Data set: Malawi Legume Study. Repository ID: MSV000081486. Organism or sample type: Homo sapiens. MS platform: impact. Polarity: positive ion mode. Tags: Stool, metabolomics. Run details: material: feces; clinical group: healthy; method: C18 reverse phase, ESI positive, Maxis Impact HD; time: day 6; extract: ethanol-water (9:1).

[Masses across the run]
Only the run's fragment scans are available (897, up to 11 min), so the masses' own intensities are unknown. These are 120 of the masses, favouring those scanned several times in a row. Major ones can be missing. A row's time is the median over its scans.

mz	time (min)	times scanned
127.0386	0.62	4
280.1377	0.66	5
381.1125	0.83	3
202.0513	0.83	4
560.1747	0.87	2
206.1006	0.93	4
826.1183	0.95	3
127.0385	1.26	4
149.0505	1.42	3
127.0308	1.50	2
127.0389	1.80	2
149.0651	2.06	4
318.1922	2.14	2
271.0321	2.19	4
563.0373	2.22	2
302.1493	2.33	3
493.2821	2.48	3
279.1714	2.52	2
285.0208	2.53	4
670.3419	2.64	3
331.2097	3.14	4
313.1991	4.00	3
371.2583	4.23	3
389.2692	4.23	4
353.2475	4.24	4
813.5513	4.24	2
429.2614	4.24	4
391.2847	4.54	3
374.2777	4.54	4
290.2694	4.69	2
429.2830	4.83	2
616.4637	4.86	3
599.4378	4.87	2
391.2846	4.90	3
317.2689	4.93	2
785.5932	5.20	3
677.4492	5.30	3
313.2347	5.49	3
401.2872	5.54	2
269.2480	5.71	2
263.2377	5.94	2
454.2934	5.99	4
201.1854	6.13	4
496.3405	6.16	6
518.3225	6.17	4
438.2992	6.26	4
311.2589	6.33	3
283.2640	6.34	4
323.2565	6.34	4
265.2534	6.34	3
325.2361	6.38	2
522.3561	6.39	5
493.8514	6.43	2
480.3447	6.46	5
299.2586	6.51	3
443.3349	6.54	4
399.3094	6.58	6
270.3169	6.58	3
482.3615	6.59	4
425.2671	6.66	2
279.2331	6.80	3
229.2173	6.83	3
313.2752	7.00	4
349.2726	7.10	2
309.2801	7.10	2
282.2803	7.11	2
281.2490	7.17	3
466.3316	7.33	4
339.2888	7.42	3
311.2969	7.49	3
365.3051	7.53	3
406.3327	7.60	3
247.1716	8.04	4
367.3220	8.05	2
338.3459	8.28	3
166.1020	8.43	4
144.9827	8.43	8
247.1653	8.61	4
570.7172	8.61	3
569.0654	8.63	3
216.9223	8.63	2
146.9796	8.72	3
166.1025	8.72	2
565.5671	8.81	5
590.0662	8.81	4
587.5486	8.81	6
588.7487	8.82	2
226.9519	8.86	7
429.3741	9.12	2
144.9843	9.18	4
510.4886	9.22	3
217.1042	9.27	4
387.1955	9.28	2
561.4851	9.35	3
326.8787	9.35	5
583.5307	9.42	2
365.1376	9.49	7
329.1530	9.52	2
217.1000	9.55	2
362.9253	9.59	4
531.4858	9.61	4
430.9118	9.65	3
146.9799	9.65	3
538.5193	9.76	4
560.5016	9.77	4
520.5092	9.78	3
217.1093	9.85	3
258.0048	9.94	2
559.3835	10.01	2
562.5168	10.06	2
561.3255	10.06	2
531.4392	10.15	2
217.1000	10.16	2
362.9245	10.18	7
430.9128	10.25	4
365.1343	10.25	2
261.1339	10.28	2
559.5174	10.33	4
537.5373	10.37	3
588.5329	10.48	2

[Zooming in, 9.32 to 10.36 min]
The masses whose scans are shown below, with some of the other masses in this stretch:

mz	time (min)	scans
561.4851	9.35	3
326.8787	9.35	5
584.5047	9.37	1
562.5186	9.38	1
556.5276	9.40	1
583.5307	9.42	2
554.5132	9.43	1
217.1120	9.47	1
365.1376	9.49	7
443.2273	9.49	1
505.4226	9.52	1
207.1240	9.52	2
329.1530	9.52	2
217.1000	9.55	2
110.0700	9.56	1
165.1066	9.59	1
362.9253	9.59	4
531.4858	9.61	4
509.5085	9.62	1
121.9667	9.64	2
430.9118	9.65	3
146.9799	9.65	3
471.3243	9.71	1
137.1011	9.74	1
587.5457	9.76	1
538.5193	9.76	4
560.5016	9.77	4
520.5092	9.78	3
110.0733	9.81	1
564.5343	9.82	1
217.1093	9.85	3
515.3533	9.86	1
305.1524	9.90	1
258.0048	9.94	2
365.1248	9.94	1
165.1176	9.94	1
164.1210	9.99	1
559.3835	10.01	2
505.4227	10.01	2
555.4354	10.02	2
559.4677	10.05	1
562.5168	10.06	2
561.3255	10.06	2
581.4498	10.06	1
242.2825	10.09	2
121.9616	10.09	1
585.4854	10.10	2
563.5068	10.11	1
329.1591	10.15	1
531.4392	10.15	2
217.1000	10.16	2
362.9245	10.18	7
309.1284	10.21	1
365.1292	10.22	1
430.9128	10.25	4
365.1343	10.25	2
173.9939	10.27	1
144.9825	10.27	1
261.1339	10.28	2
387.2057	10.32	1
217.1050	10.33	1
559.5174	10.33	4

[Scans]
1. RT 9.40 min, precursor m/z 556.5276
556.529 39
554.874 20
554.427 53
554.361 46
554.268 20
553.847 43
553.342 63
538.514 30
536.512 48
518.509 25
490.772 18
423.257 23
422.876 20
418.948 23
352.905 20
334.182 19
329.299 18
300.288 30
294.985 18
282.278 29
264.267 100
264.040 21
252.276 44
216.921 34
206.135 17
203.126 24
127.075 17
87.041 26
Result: A weak lead: Cer 34:0;O3, C34H69NO4, [M+H]+. Much of the strong signal is not assigned to this ion.

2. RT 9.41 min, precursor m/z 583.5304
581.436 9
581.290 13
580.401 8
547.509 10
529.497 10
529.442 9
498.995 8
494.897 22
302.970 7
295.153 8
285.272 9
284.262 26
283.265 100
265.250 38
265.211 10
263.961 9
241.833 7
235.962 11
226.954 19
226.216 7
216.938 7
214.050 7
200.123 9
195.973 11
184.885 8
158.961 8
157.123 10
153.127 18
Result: Tentative composition C36H71O5+.

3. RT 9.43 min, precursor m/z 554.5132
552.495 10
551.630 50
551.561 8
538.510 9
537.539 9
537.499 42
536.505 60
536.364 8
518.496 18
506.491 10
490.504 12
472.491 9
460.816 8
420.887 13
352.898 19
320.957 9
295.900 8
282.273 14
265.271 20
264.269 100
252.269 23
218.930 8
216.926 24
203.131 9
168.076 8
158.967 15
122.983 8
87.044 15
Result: Likely the lipid Cer 34:1;O3 (C34H67NO4, [M+H]+).
Peak formulas, by exact mass: 87.044 C4H7O2+ | 252.269 C17H34N+ | 264.269 C18H34N+ | 472.491 C33H62N+ | 506.491 C33H64NO2+ (loss of CH4O2) | 518.496 C34H64NO2+ (loss of 2 H2O) | 536.505 C34H66NO3+ (loss of H2O)

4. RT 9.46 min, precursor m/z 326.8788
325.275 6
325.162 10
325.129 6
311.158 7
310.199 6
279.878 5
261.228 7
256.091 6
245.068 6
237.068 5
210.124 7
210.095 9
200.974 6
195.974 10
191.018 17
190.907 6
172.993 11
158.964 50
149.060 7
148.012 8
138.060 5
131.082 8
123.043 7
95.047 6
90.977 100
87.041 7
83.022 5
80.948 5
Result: Tentative composition C5H2ClKN4NaO3S2+. This ion alone may not settle the call. Much of the strong signal is not assigned to this ion.

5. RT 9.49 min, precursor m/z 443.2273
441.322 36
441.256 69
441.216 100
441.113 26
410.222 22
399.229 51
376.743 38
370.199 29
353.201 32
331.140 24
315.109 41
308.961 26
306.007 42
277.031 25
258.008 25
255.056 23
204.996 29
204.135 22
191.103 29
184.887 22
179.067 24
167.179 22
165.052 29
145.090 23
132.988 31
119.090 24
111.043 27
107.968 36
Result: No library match. Formula: undetermined. By mass alone: 167.179 C12H23+.

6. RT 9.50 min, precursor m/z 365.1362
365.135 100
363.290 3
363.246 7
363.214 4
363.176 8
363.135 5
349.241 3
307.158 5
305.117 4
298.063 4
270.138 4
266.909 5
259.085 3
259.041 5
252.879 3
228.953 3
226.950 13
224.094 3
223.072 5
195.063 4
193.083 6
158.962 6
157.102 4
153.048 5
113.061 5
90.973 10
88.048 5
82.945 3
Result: Tentative composition C20H22NaO5+. This scan alone may not settle the call.

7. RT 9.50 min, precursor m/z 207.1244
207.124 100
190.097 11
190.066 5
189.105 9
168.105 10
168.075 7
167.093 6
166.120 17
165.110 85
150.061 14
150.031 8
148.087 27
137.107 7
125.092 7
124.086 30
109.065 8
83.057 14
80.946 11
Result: Composition C10H15N4O+; not identified further. This scan alone may not settle the call.

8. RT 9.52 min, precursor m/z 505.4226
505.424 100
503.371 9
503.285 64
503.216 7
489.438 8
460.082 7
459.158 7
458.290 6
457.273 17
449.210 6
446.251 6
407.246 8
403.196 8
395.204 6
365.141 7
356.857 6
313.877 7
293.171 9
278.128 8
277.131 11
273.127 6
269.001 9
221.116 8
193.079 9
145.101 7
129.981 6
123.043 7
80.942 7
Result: Composition C30H58NaO4+; not identified further. This ion alone may not settle the call.

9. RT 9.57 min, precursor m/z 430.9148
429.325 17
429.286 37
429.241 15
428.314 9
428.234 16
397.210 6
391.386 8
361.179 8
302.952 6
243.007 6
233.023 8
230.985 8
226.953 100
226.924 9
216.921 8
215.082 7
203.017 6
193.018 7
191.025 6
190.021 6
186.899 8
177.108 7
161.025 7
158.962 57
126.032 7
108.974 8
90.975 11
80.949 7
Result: Reads as salt cluster ion. This scan alone may not settle the call.

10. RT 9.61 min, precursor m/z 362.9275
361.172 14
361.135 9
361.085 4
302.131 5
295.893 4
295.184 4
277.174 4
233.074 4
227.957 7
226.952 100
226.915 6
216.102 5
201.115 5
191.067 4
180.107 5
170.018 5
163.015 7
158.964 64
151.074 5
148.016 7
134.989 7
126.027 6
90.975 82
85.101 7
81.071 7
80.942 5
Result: Reads as salt cluster ion.

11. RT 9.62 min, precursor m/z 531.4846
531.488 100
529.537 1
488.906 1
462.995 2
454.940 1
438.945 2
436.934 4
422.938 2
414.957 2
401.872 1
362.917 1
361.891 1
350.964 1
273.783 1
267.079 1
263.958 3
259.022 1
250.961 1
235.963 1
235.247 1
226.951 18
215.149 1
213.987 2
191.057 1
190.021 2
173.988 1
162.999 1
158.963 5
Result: Composition C32H64N2NaO2+; not identified further. This ion alone may not settle the call.

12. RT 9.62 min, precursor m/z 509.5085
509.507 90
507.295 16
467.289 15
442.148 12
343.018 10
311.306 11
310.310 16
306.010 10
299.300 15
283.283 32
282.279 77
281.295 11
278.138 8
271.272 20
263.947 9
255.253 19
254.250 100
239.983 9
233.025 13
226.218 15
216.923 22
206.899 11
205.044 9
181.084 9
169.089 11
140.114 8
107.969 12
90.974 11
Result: Tentative composition C32H65N2O2+. This scan alone may not settle the call.
Possible structures for C32H64N2O2 [M+H]+ (probability): N-[2-(tetradecanoylamino)ethyl]hexadecanamide, CCCCCCCCCCCCCCCC(=O)NCCNC(=O)CCCCCCCCCCCCC (0.42) | something else (0.58)
Peak formulas, by exact mass: 226.218 C14H28NO+ | 254.250 C16H32NO+ | 281.295 C18H37N2+ | 282.279 C18H36NO+ | 310.310 C20H40NO+ (loss of C12H25NO) | 311.306 C19H39N2O+ (loss of C13H26O) | 509.507 precursor

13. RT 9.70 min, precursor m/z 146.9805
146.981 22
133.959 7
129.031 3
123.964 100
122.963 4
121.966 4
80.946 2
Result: Reads as inorganic or metal-containing ion.

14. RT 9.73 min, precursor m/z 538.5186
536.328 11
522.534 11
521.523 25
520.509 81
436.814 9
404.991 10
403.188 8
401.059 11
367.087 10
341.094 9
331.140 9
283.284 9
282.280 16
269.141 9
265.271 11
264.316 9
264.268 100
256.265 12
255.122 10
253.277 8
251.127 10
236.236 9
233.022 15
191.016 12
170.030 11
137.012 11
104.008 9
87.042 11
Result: Cer 18:1;O2/16:0, C34H67NO3, [M+H]+; ceramide by its class-specific fragments. Double-bond positions are not determined.
Peak formulas, by exact mass: 236.236 C16H30N+ | 256.265 C16H34NO+ | 264.268 C18H34N+ | 282.280 C18H36NO+ | 520.509 C34H66NO2+ (loss of H2O)

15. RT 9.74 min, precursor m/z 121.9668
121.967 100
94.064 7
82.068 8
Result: Reads as inorganic or metal-containing ion. This scan alone may not settle the call.

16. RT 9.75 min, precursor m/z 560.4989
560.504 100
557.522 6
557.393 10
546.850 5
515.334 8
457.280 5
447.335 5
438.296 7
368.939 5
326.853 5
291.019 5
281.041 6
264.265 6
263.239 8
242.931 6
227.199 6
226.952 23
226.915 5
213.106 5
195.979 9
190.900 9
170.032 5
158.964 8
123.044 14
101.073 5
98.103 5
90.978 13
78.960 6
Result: Elutes with scan 14, and together they fit one molecule, C34H67NO3, as [M+H]+ there and [M+Na]+ here. The ion is then C34H67NNaO3+.

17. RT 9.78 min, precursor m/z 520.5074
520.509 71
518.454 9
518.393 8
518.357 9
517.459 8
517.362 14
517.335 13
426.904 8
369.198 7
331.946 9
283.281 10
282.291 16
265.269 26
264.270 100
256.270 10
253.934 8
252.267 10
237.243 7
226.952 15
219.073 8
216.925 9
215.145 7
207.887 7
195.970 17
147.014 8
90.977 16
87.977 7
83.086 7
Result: Appears at about the same time as scan 14, and the two masses fit one molecule, C34H67NO3, as [M+H]+ there and [M+H-H2O]+ here. The ion is then C34H66NO2+.
Peak formulas, by exact mass: 83.086 C6H11+ | 252.267 C17H34N+ | 264.270 C18H34N+ | 520.509 precursor

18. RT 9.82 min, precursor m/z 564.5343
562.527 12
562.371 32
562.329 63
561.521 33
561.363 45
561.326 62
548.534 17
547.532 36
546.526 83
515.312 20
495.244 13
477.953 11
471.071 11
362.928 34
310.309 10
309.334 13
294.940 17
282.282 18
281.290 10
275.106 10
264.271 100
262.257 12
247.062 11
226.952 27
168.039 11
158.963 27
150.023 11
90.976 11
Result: Tentative composition C36H70NO3+. Much of the strong signal is not assigned to this ion.

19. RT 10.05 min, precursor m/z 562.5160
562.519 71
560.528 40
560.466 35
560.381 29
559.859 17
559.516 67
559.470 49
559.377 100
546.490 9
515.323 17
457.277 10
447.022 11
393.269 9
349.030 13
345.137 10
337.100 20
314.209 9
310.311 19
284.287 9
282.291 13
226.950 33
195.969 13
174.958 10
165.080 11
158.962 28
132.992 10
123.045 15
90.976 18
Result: Tentative composition C36H68NO3+. This scan alone may not settle the call. Much of the strong signal is not assigned to this ion.

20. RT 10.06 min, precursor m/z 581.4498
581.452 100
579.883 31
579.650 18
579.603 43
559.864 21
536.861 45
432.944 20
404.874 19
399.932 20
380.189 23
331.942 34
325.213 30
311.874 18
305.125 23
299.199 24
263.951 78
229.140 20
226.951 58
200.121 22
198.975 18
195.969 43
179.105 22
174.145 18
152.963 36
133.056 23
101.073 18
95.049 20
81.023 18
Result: Tentative composition C36H62NaO4+. This scan alone may not settle the call. Much of the strong signal is not assigned to this ion.

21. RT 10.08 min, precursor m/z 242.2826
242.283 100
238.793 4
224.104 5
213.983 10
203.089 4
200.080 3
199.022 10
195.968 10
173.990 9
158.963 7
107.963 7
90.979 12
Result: Tentative composition C16H36N+. This scan alone may not settle the call.

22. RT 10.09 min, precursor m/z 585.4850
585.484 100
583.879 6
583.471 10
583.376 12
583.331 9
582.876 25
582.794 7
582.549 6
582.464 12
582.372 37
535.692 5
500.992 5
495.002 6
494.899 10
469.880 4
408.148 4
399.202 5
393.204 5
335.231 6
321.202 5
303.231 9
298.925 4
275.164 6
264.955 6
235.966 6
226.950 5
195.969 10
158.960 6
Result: Composition C36H66NaO4+; not identified further. This scan alone may not settle the call.

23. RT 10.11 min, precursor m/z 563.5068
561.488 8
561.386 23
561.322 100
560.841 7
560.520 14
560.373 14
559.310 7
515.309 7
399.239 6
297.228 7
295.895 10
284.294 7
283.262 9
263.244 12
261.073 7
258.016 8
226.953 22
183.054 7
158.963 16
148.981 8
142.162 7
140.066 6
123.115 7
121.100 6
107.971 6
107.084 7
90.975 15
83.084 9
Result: Tentative composition C36H67O4+. This scan alone may not settle the call. Much of the strong signal is not assigned to this ion.

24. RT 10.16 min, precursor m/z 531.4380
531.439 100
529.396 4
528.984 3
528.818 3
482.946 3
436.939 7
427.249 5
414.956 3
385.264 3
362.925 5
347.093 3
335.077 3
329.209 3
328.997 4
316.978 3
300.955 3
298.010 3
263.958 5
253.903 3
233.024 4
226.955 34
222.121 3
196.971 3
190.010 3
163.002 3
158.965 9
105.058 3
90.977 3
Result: Tentative composition C32H60NaO4+. This ion alone may not settle the call.

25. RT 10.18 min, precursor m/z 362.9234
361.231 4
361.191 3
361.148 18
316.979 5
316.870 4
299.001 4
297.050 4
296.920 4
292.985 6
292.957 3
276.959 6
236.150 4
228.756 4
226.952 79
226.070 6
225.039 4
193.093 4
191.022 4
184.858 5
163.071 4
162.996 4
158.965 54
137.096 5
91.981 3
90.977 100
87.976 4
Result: Reads as salt cluster ion.

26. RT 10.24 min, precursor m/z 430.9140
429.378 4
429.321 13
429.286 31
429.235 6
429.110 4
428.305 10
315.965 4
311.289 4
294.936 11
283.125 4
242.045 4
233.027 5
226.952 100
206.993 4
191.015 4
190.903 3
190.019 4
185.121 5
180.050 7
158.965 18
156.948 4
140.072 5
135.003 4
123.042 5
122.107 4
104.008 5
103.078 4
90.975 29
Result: Reads as salt cluster ion. This scan alone may not settle the call.

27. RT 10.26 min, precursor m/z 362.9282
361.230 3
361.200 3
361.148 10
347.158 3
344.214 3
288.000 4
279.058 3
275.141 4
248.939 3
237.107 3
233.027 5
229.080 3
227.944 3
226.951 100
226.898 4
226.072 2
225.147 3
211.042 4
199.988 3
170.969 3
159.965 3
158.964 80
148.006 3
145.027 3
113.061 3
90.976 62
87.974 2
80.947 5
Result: Reads as salt cluster ion.

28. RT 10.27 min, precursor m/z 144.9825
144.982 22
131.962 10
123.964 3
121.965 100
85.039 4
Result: Reads as inorganic or metal-containing ion.

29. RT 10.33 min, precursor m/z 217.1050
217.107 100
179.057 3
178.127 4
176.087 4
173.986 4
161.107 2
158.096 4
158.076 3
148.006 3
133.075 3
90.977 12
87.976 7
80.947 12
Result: Reads as inorganic or metal-containing ion. This scan alone may not settle the call.

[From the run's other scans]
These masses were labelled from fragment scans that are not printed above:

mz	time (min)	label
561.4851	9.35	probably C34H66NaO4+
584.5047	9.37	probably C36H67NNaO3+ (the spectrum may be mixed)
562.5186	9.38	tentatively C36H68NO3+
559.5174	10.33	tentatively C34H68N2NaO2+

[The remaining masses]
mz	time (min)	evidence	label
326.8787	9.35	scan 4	tentatively C5H2ClKN4NaO3S2+ (the spectrum may be mixed)
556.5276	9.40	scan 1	tentatively Cer 34:0;O3, C34H69NO4 [M+H]+ (the spectrum may be mixed)
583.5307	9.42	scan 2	tentatively C36H71O5+
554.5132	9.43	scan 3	likely Cer 34:1;O3, C34H67NO4 [M+H]+
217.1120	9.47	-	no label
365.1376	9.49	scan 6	tentatively C20H22NaO5+
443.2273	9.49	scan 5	no label
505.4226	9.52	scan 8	probably C30H58NaO4+
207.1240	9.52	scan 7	probably C10H15N4O+
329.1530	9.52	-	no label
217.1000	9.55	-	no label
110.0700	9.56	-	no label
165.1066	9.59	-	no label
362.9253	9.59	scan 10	probably a salt cluster ion
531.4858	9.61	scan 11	probably C32H64N2NaO2+
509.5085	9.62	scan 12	tentatively C32H65N2O2+
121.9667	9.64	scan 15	probably an inorganic or metal-containing ion
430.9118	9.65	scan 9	probably a salt cluster ion
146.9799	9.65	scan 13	probably an inorganic or metal-containing ion
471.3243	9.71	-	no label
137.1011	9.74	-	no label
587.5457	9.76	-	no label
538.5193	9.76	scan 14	Cer 18:1;O2/16:0, C34H67NO3 [M+H]+
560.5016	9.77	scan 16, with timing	probably [M+Na]+ of the molecule that gives 538.5193 (Cer 18:1;O2/16:0)
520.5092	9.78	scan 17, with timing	probably [M+H-H2O]+ of the molecule that gives 538.5193 (Cer 18:1;O2/16:0)
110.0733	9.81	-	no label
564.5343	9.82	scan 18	tentatively C36H70NO3+ (the spectrum may be mixed)
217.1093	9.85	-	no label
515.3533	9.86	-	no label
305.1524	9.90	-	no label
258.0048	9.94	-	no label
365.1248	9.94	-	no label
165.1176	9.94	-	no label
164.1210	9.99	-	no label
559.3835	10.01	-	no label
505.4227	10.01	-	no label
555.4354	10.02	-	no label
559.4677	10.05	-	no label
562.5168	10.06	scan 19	tentatively C36H68NO3+ (the spectrum may be mixed)
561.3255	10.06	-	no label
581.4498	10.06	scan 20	tentatively C36H62NaO4+ (the spectrum may be mixed)
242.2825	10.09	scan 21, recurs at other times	tentatively C16H36N+ (perhaps background, or a peak's tail)
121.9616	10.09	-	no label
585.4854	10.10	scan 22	probably C36H66NaO4+
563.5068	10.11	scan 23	tentatively C36H67O4+ (the spectrum may be mixed)
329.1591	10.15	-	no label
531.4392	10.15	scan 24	tentatively C32H60NaO4+
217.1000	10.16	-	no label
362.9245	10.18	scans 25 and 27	probably a salt cluster ion
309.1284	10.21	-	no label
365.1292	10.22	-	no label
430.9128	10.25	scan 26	probably a salt cluster ion
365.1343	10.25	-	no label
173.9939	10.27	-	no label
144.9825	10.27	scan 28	probably an inorganic or metal-containing ion
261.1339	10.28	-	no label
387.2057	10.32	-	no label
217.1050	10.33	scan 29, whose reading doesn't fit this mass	no label

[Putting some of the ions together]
- At 9.76 min, 3 masses probably come from one molecule, Cer 18:1;O2/16:0 (C34H67NO3): 538.5193 [M+H]+, 560.5016 [M+Na]+ and 520.5092 [M+H-H2O]+.